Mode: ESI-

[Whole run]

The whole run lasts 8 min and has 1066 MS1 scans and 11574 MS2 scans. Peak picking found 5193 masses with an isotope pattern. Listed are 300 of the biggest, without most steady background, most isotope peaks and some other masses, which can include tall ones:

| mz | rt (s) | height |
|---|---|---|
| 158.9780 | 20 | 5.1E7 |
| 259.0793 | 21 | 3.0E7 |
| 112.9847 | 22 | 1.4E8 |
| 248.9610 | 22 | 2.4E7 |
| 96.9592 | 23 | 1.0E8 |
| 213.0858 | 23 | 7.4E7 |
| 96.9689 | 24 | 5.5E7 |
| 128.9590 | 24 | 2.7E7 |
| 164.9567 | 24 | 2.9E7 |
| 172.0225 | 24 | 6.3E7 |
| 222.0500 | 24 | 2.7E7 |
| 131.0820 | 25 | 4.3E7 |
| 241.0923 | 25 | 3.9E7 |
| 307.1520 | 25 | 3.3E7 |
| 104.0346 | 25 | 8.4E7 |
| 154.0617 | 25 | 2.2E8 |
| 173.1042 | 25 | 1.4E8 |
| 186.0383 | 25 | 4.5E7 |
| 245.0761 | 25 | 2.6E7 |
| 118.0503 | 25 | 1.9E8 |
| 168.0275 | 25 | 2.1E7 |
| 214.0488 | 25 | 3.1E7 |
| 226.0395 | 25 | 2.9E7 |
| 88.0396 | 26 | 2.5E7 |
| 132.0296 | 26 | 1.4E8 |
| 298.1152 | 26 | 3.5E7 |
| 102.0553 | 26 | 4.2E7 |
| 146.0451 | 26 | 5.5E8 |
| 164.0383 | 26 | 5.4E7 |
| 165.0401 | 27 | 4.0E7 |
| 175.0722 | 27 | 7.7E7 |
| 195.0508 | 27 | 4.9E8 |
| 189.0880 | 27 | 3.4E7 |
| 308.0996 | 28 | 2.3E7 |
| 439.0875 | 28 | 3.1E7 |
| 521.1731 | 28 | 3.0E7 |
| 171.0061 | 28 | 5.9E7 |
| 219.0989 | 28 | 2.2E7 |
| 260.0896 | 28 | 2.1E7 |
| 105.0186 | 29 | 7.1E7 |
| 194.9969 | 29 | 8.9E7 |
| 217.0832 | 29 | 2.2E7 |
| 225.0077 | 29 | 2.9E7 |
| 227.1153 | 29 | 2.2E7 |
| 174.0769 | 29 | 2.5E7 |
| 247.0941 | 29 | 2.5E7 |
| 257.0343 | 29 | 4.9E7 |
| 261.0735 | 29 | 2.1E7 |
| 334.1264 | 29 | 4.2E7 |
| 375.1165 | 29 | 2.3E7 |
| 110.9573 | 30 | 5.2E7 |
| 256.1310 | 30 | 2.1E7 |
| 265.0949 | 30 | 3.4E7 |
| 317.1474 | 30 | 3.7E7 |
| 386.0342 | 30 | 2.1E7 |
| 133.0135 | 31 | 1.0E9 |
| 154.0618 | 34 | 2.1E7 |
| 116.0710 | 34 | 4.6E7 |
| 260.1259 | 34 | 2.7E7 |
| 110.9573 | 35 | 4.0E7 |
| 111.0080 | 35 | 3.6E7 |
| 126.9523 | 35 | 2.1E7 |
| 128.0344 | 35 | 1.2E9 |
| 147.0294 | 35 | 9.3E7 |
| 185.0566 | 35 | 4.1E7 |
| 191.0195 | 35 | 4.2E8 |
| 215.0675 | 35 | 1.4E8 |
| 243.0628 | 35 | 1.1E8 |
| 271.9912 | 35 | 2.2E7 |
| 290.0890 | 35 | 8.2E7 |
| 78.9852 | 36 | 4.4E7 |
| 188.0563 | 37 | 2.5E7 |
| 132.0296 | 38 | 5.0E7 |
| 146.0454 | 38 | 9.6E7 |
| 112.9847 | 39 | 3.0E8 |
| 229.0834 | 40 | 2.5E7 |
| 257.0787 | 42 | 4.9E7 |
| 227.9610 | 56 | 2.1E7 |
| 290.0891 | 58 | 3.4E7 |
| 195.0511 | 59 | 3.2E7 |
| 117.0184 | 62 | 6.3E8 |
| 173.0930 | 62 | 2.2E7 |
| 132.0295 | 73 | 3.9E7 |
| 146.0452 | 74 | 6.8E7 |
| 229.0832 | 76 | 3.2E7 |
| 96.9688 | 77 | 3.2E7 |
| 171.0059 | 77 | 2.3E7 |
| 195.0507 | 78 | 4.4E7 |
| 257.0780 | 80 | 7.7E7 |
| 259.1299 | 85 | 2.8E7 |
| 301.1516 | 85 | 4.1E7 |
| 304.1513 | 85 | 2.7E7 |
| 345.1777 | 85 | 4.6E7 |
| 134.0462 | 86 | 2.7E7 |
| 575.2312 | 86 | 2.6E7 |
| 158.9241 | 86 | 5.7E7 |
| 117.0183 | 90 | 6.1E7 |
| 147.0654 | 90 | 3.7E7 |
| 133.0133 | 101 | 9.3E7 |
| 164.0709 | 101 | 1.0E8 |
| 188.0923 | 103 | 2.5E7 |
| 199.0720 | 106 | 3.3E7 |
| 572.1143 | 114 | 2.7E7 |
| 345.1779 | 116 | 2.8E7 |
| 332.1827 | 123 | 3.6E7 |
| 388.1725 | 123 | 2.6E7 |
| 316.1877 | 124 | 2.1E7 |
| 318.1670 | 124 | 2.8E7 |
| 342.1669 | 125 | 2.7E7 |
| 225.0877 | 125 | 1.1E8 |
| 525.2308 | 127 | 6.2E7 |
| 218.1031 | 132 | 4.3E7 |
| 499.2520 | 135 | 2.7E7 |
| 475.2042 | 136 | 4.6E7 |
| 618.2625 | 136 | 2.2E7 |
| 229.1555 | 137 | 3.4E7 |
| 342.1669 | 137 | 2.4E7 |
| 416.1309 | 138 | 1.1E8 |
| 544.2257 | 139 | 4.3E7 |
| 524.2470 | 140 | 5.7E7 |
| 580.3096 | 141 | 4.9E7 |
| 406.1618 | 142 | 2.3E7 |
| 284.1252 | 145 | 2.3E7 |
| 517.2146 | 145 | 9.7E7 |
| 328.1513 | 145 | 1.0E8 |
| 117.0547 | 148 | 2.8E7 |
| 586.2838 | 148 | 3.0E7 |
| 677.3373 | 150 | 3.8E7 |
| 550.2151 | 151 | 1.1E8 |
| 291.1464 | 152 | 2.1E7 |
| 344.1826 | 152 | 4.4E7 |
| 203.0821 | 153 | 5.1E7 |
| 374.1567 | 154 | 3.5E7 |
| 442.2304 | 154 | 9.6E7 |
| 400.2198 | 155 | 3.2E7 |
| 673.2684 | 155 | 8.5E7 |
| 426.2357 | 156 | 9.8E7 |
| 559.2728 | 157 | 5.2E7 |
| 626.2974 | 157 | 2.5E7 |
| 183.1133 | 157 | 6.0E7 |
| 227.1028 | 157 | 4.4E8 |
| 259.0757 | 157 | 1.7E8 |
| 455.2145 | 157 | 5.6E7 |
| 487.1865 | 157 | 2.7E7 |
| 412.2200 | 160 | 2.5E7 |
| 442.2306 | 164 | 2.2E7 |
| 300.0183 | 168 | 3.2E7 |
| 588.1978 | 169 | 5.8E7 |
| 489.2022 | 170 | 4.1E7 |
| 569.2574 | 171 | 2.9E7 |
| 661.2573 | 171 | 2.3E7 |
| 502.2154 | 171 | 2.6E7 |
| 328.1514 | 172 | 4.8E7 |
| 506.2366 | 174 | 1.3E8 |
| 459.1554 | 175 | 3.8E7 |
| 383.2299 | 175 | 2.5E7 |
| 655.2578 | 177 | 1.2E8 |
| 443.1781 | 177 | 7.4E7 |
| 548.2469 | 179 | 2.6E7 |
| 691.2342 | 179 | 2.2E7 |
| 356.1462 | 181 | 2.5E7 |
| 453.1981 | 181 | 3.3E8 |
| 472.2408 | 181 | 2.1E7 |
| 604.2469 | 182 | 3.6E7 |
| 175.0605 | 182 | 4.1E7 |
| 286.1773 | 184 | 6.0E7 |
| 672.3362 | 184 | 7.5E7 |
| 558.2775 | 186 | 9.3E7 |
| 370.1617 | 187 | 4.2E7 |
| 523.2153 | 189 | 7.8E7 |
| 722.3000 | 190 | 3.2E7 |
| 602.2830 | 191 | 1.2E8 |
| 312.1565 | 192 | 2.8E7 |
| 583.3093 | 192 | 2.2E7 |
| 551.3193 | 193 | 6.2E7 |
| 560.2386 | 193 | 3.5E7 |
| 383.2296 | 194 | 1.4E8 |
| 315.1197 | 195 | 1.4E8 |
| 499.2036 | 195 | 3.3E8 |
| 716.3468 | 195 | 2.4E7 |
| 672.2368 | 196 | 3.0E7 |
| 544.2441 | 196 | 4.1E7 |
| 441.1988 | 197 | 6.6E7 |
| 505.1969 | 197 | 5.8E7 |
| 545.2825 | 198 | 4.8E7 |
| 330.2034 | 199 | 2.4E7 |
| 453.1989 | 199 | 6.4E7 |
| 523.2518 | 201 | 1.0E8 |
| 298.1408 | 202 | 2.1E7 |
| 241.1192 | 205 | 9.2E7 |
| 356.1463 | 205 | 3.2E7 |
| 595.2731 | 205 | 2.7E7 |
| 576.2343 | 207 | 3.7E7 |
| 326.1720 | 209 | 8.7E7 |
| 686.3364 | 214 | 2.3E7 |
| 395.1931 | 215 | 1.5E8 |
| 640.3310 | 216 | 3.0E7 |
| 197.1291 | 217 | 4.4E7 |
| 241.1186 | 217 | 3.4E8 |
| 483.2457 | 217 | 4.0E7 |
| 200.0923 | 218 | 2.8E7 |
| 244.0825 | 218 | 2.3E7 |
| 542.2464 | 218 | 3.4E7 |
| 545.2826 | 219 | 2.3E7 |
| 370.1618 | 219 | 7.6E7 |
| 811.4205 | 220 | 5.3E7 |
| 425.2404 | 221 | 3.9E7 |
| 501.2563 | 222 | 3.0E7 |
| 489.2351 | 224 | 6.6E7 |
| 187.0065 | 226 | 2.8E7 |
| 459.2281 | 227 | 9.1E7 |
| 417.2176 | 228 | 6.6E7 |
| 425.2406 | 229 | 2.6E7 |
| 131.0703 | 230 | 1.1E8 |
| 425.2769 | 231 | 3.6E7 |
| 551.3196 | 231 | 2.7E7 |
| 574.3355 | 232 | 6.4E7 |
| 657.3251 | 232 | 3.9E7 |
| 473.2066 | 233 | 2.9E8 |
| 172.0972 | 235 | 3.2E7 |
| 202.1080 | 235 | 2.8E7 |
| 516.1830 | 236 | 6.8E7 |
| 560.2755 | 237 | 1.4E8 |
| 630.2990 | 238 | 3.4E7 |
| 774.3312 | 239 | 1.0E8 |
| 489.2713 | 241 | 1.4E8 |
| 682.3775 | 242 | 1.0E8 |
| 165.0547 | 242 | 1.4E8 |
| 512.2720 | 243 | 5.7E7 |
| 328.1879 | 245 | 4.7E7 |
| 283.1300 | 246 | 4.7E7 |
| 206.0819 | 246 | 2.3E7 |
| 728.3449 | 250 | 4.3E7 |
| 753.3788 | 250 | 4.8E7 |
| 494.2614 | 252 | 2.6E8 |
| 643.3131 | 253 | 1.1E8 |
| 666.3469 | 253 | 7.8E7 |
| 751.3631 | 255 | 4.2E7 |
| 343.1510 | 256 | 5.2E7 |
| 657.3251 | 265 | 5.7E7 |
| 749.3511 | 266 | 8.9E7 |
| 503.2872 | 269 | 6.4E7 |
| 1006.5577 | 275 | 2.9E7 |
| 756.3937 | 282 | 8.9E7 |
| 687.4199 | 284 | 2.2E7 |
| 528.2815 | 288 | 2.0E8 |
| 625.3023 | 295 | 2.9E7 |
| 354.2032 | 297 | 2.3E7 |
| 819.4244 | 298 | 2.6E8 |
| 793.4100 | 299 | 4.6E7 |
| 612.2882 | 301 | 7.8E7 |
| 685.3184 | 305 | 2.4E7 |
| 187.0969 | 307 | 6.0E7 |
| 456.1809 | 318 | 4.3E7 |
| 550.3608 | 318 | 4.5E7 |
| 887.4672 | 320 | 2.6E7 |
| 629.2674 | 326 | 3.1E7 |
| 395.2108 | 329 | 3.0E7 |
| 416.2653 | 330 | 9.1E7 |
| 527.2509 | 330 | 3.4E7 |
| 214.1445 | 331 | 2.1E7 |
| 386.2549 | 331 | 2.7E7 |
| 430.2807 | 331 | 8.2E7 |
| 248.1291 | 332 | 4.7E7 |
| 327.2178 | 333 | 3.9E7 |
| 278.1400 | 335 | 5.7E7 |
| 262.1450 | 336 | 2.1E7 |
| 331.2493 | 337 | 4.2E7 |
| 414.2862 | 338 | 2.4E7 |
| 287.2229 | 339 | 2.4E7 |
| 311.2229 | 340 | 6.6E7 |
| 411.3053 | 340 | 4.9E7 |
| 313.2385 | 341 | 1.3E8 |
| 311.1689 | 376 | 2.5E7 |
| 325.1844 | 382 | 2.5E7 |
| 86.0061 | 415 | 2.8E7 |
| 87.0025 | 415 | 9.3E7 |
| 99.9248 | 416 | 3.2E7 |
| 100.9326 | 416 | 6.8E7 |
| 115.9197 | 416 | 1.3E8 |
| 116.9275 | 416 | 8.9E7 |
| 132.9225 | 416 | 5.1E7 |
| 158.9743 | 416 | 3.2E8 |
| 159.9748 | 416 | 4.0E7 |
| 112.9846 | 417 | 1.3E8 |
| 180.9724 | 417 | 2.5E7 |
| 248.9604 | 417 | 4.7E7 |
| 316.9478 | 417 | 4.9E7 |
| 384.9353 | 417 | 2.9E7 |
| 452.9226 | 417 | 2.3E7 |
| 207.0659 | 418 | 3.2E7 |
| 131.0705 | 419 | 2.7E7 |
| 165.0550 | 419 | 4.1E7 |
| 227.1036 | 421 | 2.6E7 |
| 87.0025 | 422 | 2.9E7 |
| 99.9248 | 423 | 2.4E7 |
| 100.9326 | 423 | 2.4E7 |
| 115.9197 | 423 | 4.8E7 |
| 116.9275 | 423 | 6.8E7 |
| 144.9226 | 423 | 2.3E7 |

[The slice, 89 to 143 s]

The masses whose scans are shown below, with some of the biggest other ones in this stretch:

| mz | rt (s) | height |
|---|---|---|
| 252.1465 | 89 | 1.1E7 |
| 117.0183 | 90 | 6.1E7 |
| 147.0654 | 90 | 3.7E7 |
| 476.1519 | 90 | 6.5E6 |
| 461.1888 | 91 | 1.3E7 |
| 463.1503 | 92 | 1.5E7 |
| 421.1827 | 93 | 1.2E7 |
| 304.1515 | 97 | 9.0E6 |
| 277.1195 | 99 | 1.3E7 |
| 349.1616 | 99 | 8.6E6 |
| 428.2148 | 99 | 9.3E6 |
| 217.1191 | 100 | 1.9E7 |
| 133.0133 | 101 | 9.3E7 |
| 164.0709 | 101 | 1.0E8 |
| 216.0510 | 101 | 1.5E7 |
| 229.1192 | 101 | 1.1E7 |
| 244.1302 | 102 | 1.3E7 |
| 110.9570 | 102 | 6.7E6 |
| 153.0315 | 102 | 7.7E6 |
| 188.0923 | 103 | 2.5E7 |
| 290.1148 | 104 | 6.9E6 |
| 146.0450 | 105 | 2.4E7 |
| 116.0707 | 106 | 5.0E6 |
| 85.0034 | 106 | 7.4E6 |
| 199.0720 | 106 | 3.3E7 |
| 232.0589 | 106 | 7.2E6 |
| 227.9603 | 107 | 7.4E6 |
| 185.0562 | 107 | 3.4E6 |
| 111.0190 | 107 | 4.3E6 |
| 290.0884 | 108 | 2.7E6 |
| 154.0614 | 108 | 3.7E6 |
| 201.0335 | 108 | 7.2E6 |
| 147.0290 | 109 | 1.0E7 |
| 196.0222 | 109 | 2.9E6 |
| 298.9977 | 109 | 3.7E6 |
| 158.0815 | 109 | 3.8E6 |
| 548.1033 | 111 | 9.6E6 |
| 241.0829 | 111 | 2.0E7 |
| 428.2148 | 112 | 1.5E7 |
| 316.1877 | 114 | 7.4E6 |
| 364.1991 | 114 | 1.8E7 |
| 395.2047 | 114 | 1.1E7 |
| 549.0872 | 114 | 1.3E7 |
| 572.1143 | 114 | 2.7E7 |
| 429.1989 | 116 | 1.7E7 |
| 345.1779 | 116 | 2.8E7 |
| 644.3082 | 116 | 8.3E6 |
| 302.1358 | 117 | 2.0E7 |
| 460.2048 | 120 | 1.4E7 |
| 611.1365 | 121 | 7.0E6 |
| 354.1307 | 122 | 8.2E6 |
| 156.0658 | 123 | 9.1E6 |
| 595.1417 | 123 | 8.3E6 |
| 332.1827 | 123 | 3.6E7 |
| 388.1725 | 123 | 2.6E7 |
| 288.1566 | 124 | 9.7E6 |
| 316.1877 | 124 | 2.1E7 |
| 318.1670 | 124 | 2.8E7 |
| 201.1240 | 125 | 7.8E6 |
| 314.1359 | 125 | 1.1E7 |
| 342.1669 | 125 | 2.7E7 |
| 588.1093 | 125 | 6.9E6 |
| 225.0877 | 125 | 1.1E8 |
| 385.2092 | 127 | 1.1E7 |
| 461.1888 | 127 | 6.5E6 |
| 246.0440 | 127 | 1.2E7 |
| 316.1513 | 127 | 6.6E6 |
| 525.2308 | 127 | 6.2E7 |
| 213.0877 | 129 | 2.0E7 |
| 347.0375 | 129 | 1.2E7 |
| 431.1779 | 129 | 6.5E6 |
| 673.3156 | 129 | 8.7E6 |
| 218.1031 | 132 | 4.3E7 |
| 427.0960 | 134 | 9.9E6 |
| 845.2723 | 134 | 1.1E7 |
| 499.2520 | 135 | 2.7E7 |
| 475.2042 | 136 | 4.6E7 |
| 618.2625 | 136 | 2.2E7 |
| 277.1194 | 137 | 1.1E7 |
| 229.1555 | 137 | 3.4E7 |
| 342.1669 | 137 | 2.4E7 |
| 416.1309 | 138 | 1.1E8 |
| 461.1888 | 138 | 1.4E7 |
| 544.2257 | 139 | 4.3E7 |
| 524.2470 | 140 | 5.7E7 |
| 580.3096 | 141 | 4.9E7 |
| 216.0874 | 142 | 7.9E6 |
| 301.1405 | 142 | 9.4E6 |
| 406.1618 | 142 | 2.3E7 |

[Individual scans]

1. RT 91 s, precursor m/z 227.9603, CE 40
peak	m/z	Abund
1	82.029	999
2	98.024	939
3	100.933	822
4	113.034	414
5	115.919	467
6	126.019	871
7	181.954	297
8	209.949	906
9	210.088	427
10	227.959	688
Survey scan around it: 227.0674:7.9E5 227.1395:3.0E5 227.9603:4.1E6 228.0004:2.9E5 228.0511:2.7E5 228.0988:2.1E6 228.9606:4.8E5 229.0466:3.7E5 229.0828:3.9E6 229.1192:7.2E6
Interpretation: Reads as inorganic or metal-containing ion. Confidence 0.80.

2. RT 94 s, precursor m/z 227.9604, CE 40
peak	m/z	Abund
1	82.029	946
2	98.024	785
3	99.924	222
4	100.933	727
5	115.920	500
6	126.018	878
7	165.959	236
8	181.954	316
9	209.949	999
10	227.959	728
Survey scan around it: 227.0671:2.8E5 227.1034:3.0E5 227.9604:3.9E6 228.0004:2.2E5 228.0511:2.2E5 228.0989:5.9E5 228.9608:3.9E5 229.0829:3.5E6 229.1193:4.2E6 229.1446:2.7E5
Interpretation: Reads as inorganic or metal-containing ion. Confidence 0.80.

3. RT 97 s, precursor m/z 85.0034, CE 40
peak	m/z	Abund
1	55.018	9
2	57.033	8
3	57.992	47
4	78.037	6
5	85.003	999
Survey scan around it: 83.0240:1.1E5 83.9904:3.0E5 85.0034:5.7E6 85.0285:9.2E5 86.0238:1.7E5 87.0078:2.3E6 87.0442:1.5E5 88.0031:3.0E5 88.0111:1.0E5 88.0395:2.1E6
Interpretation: Ion C2HN2O2-, likely [M-H]- of C2H2N2O2; structure open. Confidence 0.99.
Fragment ions: 57.992 CNO2- (HCN lost); 85.003 C2HN2O2- (precursor)
Candidates for C2H2N2O2 [M-H]-, with the chance of each: 1-cyano-N-hydroxyformamide, N#CC(=O)NO (15%); 1,2,4-oxadiazol-3-one, O=c1nco[nH]1 (6%); 1,2,5-oxadiazol-3-one, Oc1cnon1 (in silico) (3%); none of these (76%)

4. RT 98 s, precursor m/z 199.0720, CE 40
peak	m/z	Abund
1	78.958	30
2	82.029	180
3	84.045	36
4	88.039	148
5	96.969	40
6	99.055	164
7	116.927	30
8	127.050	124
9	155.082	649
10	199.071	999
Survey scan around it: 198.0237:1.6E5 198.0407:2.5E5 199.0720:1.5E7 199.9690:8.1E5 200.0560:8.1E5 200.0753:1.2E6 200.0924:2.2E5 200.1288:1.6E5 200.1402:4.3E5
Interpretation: Composition C8H11N2O4-; not identified further. Confidence 1.00. Likely class: Carboxylic acids and derivatives.
Fragment ions: 82.029 C4H4NO- (C4H7NO3 lost); 84.045 C4H6NO- (C4H5NO3 lost); 88.039 C3H6NO2- (C5H5NO2 lost); 99.055 C4H7N2O- (C4H4O3 lost); 127.050 C5H7N2O2- (C3H4O2 lost); 155.082 C7H11N2O2- (CO2 lost); 199.071 C8H11N2O4- (precursor)

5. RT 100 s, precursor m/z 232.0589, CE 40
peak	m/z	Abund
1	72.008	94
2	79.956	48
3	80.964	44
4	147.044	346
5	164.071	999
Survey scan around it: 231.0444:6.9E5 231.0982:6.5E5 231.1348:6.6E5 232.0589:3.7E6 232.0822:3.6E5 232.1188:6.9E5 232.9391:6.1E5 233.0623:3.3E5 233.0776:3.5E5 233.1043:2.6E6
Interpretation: C9H11NO2, seen as [M-H+HCOONa]-; assigned to Phenylalanine, NC(Cc1ccccc1)C(=O)O. Confidence 0.90. Likely class: Carboxylic acids and derivatives. This ion alone may not settle the call.
Fragment ions: 72.008 C2H2NO2- (C8H9NaO2 lost); 147.044 C9H7O2- (*C(Cc1ccccc1)C(=O)O); 164.071 C9H10NO2- (CHNaO2 lost)

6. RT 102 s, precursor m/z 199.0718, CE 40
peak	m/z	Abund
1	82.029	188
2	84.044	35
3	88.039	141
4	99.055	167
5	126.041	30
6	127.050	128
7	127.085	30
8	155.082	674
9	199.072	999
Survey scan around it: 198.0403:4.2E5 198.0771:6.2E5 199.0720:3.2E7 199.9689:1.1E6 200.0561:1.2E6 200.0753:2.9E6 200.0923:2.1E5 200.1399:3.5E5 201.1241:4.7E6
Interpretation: Composition C8H11N2O4-; not identified further. Confidence 1.00. Likely class: Carboxylic acids and derivatives.
Fragment ions: 82.029 C4H4NO- (C4H7NO3 lost); 84.044 C4H6NO- (C4H5NO3 lost); 88.039 C3H6NO2- (C5H5NO2 lost); 99.055 C4H7N2O- (C4H4O3 lost); 127.050 C5H7N2O2- (C3H4O2 lost); 155.082 C7H11N2O2- (CO2 lost); 199.072 C8H11N2O4- (precursor)

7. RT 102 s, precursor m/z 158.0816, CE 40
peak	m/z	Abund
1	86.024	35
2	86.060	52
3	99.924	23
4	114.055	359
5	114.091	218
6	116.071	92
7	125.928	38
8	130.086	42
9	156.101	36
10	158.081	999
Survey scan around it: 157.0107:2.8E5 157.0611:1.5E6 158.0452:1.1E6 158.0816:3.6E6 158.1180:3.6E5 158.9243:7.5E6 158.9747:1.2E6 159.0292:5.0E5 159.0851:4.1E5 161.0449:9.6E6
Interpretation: Composition C7H12NO3-; not identified further. Confidence 1.00.
Fragment ions: 86.024 C3H4NO2- (C4H8O lost); 86.060 C4H8NO- (C3H4O2 lost); 114.055 C5H8NO2- (C2H4O lost); 114.091 C6H12NO- (CO2 lost); 116.071 C5H10NO2- (C2H2O lost); 130.086 C6H12NO2- (CO lost); 158.081 C7H12NO3- (precursor)

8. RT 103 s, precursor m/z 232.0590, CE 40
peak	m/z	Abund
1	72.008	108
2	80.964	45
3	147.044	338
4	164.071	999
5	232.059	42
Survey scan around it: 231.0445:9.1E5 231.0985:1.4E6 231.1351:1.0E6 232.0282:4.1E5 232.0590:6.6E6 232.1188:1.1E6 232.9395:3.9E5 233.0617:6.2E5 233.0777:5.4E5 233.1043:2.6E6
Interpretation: C9H11NO2, seen as [M-H+HCOONa]-; assigned to Phenylalanine, NC(Cc1ccccc1)C(=O)O. Confidence 0.90. Likely class: Carboxylic acids and derivatives. This ion alone may not settle the call.
Fragment ions: 72.008 C2H2NO2- (C8H9NaO2 lost); 147.044 C9H7O2- (*C(Cc1ccccc1)C(=O)O); 164.071 C9H10NO2- (CHNaO2 lost); 232.059 C10H11NNaO4- (precursor)

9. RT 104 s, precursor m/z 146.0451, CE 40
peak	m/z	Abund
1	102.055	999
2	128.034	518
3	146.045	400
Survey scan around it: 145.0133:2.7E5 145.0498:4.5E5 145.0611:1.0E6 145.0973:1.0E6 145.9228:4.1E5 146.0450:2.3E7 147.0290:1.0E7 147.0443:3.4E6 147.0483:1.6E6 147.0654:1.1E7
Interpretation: C5H9NO4, seen as [M-H]-; assigned to glutamic acid, NC(CCC(=O)O)C(=O)O. Confidence 0.96. Likely class: Carboxylic acids and derivatives.
Fragment ions: 102.055 C4H8NO2- (CO2 lost); 128.034 C5H6NO3- (H2O lost); 146.045 C5H8NO4- (precursor)
Candidates for C5H9NO4 [M-H]-, with the chance of each: glutamic acid, NC(CCC(=O)O)C(=O)O (96%); none of these (4%)

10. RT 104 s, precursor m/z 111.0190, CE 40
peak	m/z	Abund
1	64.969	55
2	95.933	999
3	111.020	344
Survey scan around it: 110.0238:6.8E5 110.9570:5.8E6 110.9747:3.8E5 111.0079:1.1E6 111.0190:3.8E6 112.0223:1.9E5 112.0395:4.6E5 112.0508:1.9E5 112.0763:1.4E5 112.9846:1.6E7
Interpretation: Reads as inorganic or metal-containing ion. Confidence 0.80. The spectrum may be mixed.

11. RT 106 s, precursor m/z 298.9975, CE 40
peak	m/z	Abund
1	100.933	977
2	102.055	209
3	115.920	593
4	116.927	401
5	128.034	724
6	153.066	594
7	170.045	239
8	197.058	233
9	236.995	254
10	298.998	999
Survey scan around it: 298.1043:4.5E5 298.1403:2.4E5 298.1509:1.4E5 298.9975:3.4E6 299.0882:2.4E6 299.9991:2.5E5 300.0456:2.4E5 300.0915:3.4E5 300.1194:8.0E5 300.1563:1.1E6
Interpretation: No confident formula. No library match.

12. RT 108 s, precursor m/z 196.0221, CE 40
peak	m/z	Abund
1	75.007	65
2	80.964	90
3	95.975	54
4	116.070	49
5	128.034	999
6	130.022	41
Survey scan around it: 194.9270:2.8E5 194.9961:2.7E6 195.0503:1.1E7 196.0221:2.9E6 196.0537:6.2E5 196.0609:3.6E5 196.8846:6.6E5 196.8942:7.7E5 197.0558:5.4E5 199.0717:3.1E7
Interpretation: [M-H+HCOONa]- of C5H7NO3, probably Pyroglutamic acid, O=C1CCC(C(=O)O)N1. Confidence 0.83. Likely class: Carboxylic acids and derivatives. This ion alone may not settle the call.
Fragment ions: 75.007 C2H3O3- (C4H4NNaO2 lost); 128.034 C5H6NO3- (CHNaO2 lost)

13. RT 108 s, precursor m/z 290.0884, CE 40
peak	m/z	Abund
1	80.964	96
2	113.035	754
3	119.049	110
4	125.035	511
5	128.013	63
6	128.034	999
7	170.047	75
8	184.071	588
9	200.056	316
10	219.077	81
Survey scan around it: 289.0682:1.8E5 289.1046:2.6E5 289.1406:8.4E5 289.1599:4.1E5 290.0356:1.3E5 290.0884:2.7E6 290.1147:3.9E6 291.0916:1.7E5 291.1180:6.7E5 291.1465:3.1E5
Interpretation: Tentative composition C11H16NO8-. The call may need more than this one scan. Confidence 0.62. The spectrum may be mixed.
Fragment ions: 119.049 C8H7O- (C3H9NO7 lost); 128.034 C5H6NO3- (C6H10O5 lost); 200.056 C8H10NO5- (C3H6O3 lost)

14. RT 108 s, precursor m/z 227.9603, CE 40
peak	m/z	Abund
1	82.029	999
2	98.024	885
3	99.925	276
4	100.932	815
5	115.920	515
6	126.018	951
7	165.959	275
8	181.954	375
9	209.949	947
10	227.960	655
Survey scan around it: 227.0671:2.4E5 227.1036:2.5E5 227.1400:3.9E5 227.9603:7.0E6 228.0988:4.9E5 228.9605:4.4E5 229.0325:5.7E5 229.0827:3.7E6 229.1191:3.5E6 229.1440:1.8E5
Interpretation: Reads as inorganic or metal-containing ion. Confidence 0.80.

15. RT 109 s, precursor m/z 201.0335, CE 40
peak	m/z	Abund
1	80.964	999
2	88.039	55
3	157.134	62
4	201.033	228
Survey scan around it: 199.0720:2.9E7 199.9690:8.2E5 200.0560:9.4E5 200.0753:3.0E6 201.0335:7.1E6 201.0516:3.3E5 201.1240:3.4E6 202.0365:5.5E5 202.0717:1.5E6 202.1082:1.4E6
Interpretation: Ion C7H9N2O3S-, likely [M-H]- of C7H10N2O3S; structure open. Confidence 0.98.
Fragment ions: 80.964 HO3S- (C7H8N2 lost); 88.039 C3H6NO2- (C4H3NOS lost); 201.033 C7H9N2O3S- (precursor)
Candidates for C7H10N2O3S [M-H]-, with the chance of each: (4-aminoanilino)methanesulfonic acid, Nc1ccc(NCS(=O)(=O)O)cc1 (14%); (2,5-diaminophenyl)methanesulfonic acid, Nc1ccc(N)c(CS(=O)(=O)O)c1 (7%); none of these (79%)

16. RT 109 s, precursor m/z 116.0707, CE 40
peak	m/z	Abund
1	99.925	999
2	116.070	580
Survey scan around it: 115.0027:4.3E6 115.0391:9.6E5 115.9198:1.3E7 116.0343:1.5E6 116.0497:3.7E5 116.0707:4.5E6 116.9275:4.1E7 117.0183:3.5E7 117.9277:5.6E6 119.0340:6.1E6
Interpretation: Composition C5H10NO2-; not identified further. May be an in-source fragment. The spectrum may be mixed.

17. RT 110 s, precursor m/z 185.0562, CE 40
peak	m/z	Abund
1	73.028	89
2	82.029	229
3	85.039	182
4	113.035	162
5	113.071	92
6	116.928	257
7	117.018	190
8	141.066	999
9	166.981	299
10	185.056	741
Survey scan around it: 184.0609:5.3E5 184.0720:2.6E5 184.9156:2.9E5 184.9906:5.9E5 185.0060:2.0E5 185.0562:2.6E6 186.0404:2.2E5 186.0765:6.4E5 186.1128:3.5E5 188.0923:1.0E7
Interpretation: Composition C7H9N2O4-; not identified further. Confidence 1.00. Likely class: Carboxylic acids and derivatives. May be an in-source fragment.
Fragment ions: 73.028 C3H5O2- (C4H4N2O2 lost); 82.029 C4H4NO- (C3H5NO3 lost); 85.039 C3H5N2O- (C4H4O3 lost); 113.035 C4H5N2O2- (C3H4O2 lost); 113.071 C5H9N2O- (C2O3 lost); 117.018 C4H5O4- (C3H4N2 lost); 141.066 C6H9N2O2- (CO2 lost); 185.056 C7H9N2O4- (precursor)

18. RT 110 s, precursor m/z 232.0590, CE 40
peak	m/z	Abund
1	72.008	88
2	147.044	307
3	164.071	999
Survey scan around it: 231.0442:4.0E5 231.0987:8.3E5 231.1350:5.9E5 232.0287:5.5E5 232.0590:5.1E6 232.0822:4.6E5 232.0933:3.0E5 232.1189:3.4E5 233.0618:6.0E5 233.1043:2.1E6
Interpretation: C9H11NO2, seen as [M-H+HCOONa]-; assigned to Phenylalanine, NC(Cc1ccccc1)C(=O)O. Confidence 0.90. Likely class: Carboxylic acids and derivatives. This ion alone may not settle the call.
Fragment ions: 72.008 C2H2NO2- (C8H9NaO2 lost); 147.044 C9H7O2- (*C(Cc1ccccc1)C(=O)O); 164.071 C9H10NO2- (CHNaO2 lost)

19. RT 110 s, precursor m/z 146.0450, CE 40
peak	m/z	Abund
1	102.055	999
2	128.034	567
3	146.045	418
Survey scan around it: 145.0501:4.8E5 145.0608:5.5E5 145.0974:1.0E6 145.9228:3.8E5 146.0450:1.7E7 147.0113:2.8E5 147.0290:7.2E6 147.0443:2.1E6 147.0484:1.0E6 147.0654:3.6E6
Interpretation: C5H9NO4, seen as [M-H]-; assigned to glutamic acid, NC(CCC(=O)O)C(=O)O. Confidence 0.96. Likely class: Carboxylic acids and derivatives.
Fragment ions: 102.055 C4H8NO2- (CO2 lost); 128.034 C5H6NO3- (H2O lost); 146.045 C5H8NO4- (precursor)
Candidates for C5H9NO4 [M-H]-, with the chance of each: glutamic acid, NC(CCC(=O)O)C(=O)O (96%); none of these (4%)

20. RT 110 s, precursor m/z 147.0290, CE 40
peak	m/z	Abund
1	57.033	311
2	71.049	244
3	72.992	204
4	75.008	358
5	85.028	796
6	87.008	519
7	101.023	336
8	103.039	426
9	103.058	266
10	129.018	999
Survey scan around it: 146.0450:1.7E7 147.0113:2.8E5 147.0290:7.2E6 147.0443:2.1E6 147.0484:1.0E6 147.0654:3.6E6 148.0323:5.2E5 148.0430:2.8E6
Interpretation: Composition C5H7O5-; not identified further. Confidence 1.00. Likely class: Fatty Acyls.
Fragment ions: 57.033 C3H5O- (C2H2O4 lost); 72.992 C2HO3- (C3H6O2 lost); 75.008 C2H3O3- (C3H4O2 lost); 85.028 C4H5O2- (CH2O3 lost); 87.008 C3H3O3- (C2H4O2 lost); 101.023 C4H5O3- (CH2O2 lost); 103.039 C4H7O3- (CO2 lost); 129.018 C5H5O4- (H2O lost)

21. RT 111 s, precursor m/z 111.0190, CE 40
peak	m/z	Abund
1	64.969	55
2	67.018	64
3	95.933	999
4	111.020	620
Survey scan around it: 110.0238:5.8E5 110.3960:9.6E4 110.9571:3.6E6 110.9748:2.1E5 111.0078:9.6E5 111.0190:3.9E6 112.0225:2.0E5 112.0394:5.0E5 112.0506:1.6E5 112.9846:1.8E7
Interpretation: Composition C4H3N2O2-; not identified further. May be an in-source fragment. The spectrum may be mixed.

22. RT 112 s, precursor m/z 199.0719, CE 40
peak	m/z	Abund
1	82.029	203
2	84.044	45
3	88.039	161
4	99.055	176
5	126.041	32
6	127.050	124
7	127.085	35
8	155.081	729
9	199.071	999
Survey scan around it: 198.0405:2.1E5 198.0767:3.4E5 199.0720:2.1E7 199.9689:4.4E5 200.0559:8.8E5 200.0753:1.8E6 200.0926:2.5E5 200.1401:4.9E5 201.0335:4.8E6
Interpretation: Composition C8H11N2O4-; not identified further. Confidence 1.00. Likely class: Carboxylic acids and derivatives.
Fragment ions: 82.029 C4H4NO- (C4H7NO3 lost); 84.044 C4H6NO- (C4H5NO3 lost); 88.039 C3H6NO2- (C5H5NO2 lost); 99.055 C4H7N2O- (C4H4O3 lost); 127.050 C5H7N2O2- (C3H4O2 lost); 155.081 C7H11N2O2- (CO2 lost); 199.071 C8H11N2O4- (precursor)

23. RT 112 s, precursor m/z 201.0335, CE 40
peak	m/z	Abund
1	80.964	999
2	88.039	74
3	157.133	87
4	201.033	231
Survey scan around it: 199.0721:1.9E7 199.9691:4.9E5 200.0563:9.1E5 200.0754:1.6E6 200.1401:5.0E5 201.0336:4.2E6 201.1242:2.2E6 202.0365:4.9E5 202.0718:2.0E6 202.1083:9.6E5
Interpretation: Ion C7H9N2O3S-, likely [M-H]- of C7H10N2O3S; structure open. Confidence 0.97.
Fragment ions: 80.964 HO3S- (C7H8N2 lost); 88.039 C3H6NO2- (C4H3NOS lost); 201.033 C7H9N2O3S- (precursor)
Candidates for C7H10N2O3S [M-H]-, with the chance of each: (4-aminoanilino)methanesulfonic acid, Nc1ccc(NCS(=O)(=O)O)cc1 (14%); (2,5-diaminophenyl)methanesulfonic acid, Nc1ccc(N)c(CS(=O)(=O)O)c1 (7%); none of these (79%)

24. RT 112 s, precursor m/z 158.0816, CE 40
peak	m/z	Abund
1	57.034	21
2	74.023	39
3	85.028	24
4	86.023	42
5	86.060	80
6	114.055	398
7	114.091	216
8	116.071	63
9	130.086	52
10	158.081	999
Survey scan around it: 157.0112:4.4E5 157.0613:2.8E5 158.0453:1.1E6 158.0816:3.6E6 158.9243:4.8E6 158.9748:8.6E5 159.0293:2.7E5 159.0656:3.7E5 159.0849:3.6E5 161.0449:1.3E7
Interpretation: Composition C7H12NO3-; not identified further. Confidence 1.00.
Fragment ions: 57.034 C3H5O- (C4H7NO2 lost); 74.023 C2H4NO2- (C5H8O lost); 85.028 C4H5O2- (C3H7NO lost); 86.023 C3H4NO2- (C4H8O lost); 86.060 C4H8NO- (C3H4O2 lost); 114.055 C5H8NO2- (C2H4O lost); 114.091 C6H12NO- (CO2 lost); 116.071 C5H10NO2- (C2H2O lost); 130.086 C6H12NO2- (CO lost); 158.081 C7H12NO3- (precursor)

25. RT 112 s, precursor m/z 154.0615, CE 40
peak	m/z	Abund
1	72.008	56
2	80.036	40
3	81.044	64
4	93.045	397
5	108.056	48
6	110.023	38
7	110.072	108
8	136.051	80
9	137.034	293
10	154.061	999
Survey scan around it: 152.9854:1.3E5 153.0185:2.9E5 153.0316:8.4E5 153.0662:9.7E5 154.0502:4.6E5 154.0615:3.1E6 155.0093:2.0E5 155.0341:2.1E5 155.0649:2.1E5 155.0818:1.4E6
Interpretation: [M-H]-, C6H9N3O2, NC(Cc1c[nH]cn1)C(=O)O, histidine [level 2]. (Carboxylic acids and derivatives).
Fragment ions: 72.008 C2H2NO2- (C4H6N2 lost); 81.044 C4H5N2- (*Cc1c[nH]cn1); 93.045 C5H5N2- (CH3NO2 lost); 108.056 C5H6N3- (CH2O2 lost); 110.072 C5H8N3- (CO2 lost); 136.051 C6H6N3O- (H2O lost); 137.034 C6H5N2O2- (NH3 lost); 154.061 C6H8N3O2- (precursor)

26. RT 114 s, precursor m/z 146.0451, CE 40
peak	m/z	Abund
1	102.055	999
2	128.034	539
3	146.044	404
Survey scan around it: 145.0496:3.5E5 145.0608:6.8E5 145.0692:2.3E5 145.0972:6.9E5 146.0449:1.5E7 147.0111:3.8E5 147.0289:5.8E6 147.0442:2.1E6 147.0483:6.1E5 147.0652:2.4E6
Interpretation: Composition C5H8NO4-; not identified further. Confidence 1.00. Likely class: Carboxylic acids and derivatives.
Fragment ions: 102.055 C4H8NO2- (CO2 lost); 128.034 C5H6NO3- (H2O lost); 146.044 C5H8NO4- (precursor)

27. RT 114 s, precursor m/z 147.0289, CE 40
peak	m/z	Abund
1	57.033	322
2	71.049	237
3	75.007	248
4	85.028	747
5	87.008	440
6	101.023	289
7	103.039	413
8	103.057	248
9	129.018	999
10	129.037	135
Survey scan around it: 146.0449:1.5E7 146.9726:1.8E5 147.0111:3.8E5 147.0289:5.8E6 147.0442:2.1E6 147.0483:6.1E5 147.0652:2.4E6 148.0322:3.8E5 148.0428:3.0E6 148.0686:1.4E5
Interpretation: Composition C5H7O5-; not identified further. Confidence 1.00. Likely class: Fatty Acyls.
Fragment ions: 57.033 C3H5O- (C2H2O4 lost); 75.007 C2H3O3- (C3H4O2 lost); 85.028 C4H5O2- (CH2O3 lost); 87.008 C3H3O3- (C2H4O2 lost); 101.023 C4H5O3- (CH2O2 lost); 103.039 C4H7O3- (CO2 lost); 129.018 C5H5O4- (H2O lost)

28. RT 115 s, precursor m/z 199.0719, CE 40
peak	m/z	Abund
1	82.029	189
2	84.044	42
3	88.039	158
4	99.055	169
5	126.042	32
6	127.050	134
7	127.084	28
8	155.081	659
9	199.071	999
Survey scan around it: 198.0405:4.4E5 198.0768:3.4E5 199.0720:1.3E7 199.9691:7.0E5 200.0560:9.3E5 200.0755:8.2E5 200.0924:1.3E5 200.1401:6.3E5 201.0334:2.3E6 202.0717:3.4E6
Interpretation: Composition C8H11N2O4-; not identified further. Confidence 1.00. Likely class: Carboxylic acids and derivatives.
Fragment ions: 82.029 C4H4NO- (C4H7NO3 lost); 84.044 C4H6NO- (C4H5NO3 lost); 88.039 C3H6NO2- (C5H5NO2 lost); 99.055 C4H7N2O- (C4H4O3 lost); 127.050 C5H7N2O2- (C3H4O2 lost); 155.081 C7H11N2O2- (CO2 lost); 199.071 C8H11N2O4- (precursor)

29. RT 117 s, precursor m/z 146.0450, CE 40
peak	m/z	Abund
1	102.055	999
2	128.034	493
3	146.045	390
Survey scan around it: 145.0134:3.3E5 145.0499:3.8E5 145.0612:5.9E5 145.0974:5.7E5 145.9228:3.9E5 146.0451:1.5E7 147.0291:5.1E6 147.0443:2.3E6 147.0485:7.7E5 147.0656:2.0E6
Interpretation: Composition C5H8NO4-; not identified further. Confidence 1.00. Likely class: Carboxylic acids and derivatives.
Fragment ions: 102.055 C4H8NO2- (CO2 lost); 128.034 C5H6NO3- (H2O lost); 146.045 C5H8NO4- (precursor)

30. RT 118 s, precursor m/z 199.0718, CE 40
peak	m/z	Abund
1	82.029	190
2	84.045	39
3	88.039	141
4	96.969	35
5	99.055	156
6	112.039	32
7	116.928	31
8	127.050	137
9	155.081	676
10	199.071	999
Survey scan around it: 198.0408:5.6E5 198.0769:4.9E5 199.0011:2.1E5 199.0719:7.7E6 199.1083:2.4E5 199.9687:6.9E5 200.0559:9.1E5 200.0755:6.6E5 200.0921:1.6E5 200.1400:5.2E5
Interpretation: Composition C8H11N2O4-; not identified further. Confidence 1.00. Likely class: Carboxylic acids and derivatives.
Fragment ions: 82.029 C4H4NO- (C4H7NO3 lost); 84.045 C4H6NO- (C4H5NO3 lost); 88.039 C3H6NO2- (C5H5NO2 lost); 99.055 C4H7N2O- (C4H4O3 lost); 112.039 C5H6NO2- (C3H5NO2 lost); 127.050 C5H7N2O2- (C3H4O2 lost); 155.081 C7H11N2O2- (CO2 lost); 199.071 C8H11N2O4- (precursor)

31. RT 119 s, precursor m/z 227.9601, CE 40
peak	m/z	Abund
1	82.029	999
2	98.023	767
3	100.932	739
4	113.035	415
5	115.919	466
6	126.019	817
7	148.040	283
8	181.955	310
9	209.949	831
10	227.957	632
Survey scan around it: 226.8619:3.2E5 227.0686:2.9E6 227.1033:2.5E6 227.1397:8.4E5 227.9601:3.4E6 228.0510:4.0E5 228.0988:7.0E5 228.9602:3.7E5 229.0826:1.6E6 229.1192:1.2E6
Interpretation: Reads as inorganic or metal-containing ion. Confidence 0.80.

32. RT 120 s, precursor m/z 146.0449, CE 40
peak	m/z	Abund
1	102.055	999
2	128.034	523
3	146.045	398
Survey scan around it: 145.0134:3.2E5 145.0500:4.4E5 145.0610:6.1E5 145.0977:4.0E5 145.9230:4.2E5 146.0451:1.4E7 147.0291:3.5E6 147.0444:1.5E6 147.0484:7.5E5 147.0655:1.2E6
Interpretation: C5H9NO4, seen as [M-H]-; assigned to glutamic acid, NC(CCC(=O)O)C(=O)O. Confidence 0.96. Likely class: Carboxylic acids and derivatives.
Fragment ions: 102.055 C4H8NO2- (CO2 lost); 128.034 C5H6NO3- (H2O lost); 146.045 C5H8NO4- (precursor)
Candidates for C5H9NO4 [M-H]-, with the chance of each: glutamic acid, NC(CCC(=O)O)C(=O)O (96%); none of these (4%)

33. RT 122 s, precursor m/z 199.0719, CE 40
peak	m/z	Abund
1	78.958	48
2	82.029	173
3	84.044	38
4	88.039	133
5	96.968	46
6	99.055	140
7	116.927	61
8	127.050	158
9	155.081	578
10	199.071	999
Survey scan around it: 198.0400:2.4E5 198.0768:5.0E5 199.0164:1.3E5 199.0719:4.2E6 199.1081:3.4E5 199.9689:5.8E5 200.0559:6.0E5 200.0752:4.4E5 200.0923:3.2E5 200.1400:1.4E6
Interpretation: Composition C8H11N2O4-; not identified further. Confidence 1.00. Likely class: Carboxylic acids and derivatives.
Fragment ions: 82.029 C4H4NO- (C4H7NO3 lost); 84.044 C4H6NO- (C4H5NO3 lost); 88.039 C3H6NO2- (C5H5NO2 lost); 99.055 C4H7N2O- (C4H4O3 lost); 127.050 C5H7N2O2- (C3H4O2 lost); 155.081 C7H11N2O2- (CO2 lost); 199.071 C8H11N2O4- (precursor)

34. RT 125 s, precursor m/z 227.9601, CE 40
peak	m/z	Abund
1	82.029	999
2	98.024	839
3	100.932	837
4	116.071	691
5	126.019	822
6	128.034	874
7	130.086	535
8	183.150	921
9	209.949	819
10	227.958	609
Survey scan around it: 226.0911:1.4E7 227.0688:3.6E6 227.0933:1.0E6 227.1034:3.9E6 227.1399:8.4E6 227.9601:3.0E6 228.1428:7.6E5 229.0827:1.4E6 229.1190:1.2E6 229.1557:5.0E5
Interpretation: Neutral losses: H2O to 209.949. No confident formula. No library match.

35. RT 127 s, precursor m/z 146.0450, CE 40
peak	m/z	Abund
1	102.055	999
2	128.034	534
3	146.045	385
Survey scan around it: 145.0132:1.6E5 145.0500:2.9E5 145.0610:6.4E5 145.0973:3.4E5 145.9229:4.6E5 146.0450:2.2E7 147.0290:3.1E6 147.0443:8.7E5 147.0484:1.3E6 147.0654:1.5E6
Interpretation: C5H9NO4, seen as [M-H]-; assigned to glutamic acid, NC(CCC(=O)O)C(=O)O. Confidence 0.96. Likely class: Carboxylic acids and derivatives.
Fragment ions: 102.055 C4H8NO2- (CO2 lost); 128.034 C5H6NO3- (H2O lost); 146.045 C5H8NO4- (precursor)
Candidates for C5H9NO4 [M-H]-, with the chance of each: glutamic acid, NC(CCC(=O)O)C(=O)O (96%); none of these (4%)

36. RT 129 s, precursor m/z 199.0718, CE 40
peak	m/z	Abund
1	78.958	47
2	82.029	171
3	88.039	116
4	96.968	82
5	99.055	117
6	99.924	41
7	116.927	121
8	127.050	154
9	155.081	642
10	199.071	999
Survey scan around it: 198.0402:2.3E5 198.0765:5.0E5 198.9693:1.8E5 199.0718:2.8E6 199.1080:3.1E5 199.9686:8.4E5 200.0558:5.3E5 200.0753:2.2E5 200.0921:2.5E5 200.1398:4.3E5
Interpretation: Composition C8H11N2O4-; not identified further. Confidence 1.00. Likely class: Carboxylic acids and derivatives.
Fragment ions: 82.029 C4H4NO- (C4H7NO3 lost); 88.039 C3H6NO2- (C5H5NO2 lost); 99.055 C4H7N2O- (C4H4O3 lost); 127.050 C5H7N2O2- (C3H4O2 lost); 155.081 C7H11N2O2- (CO2 lost); 199.071 C8H11N2O4- (precursor)

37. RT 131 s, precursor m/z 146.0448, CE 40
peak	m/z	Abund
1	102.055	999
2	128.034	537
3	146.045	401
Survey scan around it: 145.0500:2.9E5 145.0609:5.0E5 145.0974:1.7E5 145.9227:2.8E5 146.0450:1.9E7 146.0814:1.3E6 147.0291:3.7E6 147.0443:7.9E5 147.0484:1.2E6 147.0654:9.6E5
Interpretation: C5H9NO4, seen as [M-H]-; assigned to glutamic acid, NC(CCC(=O)O)C(=O)O. Confidence 0.96. Likely class: Carboxylic acids and derivatives.
Fragment ions: 102.055 C4H8NO2- (CO2 lost); 128.034 C5H6NO3- (H2O lost); 146.045 C5H8NO4- (precursor)
Candidates for C5H9NO4 [M-H]-, with the chance of each: glutamic acid, NC(CCC(=O)O)C(=O)O (96%); none of these (4%)

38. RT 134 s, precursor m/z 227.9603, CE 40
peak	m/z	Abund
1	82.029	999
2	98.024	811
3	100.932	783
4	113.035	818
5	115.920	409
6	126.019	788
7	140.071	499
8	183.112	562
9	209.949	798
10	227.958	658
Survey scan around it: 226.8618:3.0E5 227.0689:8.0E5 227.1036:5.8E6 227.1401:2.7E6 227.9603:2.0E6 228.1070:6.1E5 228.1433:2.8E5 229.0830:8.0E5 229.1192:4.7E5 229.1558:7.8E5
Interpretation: Reads as inorganic or metal-containing ion. A better scan would help confirm this. Confidence 0.78.

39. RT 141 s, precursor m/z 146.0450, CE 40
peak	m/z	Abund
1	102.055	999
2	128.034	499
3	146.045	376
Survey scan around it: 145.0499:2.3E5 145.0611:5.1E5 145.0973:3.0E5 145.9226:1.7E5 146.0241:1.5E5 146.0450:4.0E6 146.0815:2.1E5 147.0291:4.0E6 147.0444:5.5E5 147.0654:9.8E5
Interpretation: Composition C5H8NO4-; not identified further. Confidence 1.00. Likely class: Carboxylic acids and derivatives. May be an in-source fragment.
Fragment ions: 102.055 C4H8NO2- (CO2 lost); 128.034 C5H6NO3- (H2O lost); 146.045 C5H8NO4- (precursor)

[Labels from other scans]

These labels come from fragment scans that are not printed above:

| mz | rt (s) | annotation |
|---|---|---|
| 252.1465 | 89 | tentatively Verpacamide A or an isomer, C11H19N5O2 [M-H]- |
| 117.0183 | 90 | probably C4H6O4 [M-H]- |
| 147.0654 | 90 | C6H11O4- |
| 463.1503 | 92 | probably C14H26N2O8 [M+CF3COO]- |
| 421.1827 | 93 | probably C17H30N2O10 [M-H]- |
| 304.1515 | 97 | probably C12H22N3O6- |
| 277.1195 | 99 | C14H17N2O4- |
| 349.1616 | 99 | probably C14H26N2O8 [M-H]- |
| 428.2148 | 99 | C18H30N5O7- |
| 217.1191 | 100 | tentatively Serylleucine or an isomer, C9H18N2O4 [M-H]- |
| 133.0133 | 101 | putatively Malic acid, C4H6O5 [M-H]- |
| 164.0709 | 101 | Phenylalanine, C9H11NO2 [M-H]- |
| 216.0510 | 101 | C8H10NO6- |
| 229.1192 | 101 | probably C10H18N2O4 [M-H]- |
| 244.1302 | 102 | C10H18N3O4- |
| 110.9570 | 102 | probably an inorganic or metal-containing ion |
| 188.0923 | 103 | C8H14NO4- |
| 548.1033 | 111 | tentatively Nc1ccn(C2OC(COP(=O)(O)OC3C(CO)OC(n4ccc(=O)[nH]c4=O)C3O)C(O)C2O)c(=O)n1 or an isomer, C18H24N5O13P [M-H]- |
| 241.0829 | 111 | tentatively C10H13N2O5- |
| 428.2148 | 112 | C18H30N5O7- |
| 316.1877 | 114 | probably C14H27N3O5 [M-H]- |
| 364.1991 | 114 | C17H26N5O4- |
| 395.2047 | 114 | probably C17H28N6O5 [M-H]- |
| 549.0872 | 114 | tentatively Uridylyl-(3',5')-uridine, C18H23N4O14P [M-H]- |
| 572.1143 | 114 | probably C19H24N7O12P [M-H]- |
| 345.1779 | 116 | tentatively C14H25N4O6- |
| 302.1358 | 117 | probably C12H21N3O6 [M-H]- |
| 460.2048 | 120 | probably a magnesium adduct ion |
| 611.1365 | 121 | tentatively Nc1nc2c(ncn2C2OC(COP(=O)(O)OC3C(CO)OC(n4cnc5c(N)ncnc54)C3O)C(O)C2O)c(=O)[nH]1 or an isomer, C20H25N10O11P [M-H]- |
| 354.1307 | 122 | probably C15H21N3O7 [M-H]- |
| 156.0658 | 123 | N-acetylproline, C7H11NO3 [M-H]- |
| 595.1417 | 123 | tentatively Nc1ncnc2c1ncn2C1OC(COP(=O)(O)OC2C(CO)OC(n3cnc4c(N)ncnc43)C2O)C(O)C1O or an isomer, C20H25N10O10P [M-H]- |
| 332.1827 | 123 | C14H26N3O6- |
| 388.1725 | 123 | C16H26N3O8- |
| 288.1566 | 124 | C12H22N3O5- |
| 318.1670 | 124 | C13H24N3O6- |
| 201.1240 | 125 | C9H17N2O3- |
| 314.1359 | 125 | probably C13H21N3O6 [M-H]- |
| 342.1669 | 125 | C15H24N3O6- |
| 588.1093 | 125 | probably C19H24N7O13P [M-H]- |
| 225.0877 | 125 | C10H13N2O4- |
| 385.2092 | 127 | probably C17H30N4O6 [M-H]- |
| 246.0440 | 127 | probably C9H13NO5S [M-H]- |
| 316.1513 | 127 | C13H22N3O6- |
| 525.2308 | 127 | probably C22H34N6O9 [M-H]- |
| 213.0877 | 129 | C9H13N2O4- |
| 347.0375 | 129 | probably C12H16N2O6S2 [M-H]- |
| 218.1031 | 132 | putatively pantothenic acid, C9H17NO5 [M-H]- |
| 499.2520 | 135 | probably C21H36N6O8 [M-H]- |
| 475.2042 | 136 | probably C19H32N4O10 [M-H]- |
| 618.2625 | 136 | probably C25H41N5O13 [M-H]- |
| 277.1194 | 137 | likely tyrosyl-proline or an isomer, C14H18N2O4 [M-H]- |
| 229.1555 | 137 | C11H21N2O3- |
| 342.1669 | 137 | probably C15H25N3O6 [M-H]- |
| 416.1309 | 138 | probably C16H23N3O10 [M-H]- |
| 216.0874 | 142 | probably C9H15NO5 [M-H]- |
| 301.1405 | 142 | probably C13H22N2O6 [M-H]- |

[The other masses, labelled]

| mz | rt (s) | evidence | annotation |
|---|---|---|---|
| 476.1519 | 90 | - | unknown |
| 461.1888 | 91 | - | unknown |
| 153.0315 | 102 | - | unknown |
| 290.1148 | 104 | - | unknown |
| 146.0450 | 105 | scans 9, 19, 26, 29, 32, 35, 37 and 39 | glutamic acid, C5H9NO4 [M-H]- |
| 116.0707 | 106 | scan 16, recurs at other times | probably C5H10NO2- (the spectrum may be mixed) (perhaps background, or a peak's tail) |
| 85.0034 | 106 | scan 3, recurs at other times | probably C2H2N2O2 [M-H]- (perhaps background, or a peak's tail) |
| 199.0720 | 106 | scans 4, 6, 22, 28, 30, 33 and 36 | C8H11N2O4- |
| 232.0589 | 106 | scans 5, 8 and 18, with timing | probably [M-H+HCOONa]- of the molecule that gives 164.0709 (Phenylalanine) |
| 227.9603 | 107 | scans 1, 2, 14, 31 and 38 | probably an inorganic or metal-containing ion |
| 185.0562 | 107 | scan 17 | C7H9N2O4- |
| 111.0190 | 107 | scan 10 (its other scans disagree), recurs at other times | probably an inorganic or metal-containing ion (perhaps background, or a peak's tail) |
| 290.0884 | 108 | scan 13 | tentatively C11H16NO8- (the spectrum may be mixed) |
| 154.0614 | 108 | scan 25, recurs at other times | putatively histidine, C6H9N3O2 [M-H]- (perhaps background, or a peak's tail) |
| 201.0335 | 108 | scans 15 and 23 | probably C7H10N2O3S [M-H]- |
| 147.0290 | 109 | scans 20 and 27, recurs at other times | C5H7O5- (perhaps background, or a peak's tail) |
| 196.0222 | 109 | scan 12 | likely Pyroglutamic acid, C5H7NO3 [M-H+HCOONa]- |
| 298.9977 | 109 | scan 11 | unknown |
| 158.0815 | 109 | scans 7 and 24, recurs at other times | C7H12NO3- (perhaps background, or a peak's tail) |
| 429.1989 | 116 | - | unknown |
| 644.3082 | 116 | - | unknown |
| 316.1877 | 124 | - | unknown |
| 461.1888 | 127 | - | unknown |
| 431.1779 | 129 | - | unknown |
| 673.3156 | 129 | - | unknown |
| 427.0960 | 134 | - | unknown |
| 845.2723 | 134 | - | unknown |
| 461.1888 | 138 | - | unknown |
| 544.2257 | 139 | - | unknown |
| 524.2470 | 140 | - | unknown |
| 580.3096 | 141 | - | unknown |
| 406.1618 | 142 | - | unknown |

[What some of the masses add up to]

- At 101 s, 2 masses probably come from one molecule, Phenylalanine (C9H11NO2): 164.0709 [M-H]- and 232.0589 [M-H+HCOONa]-.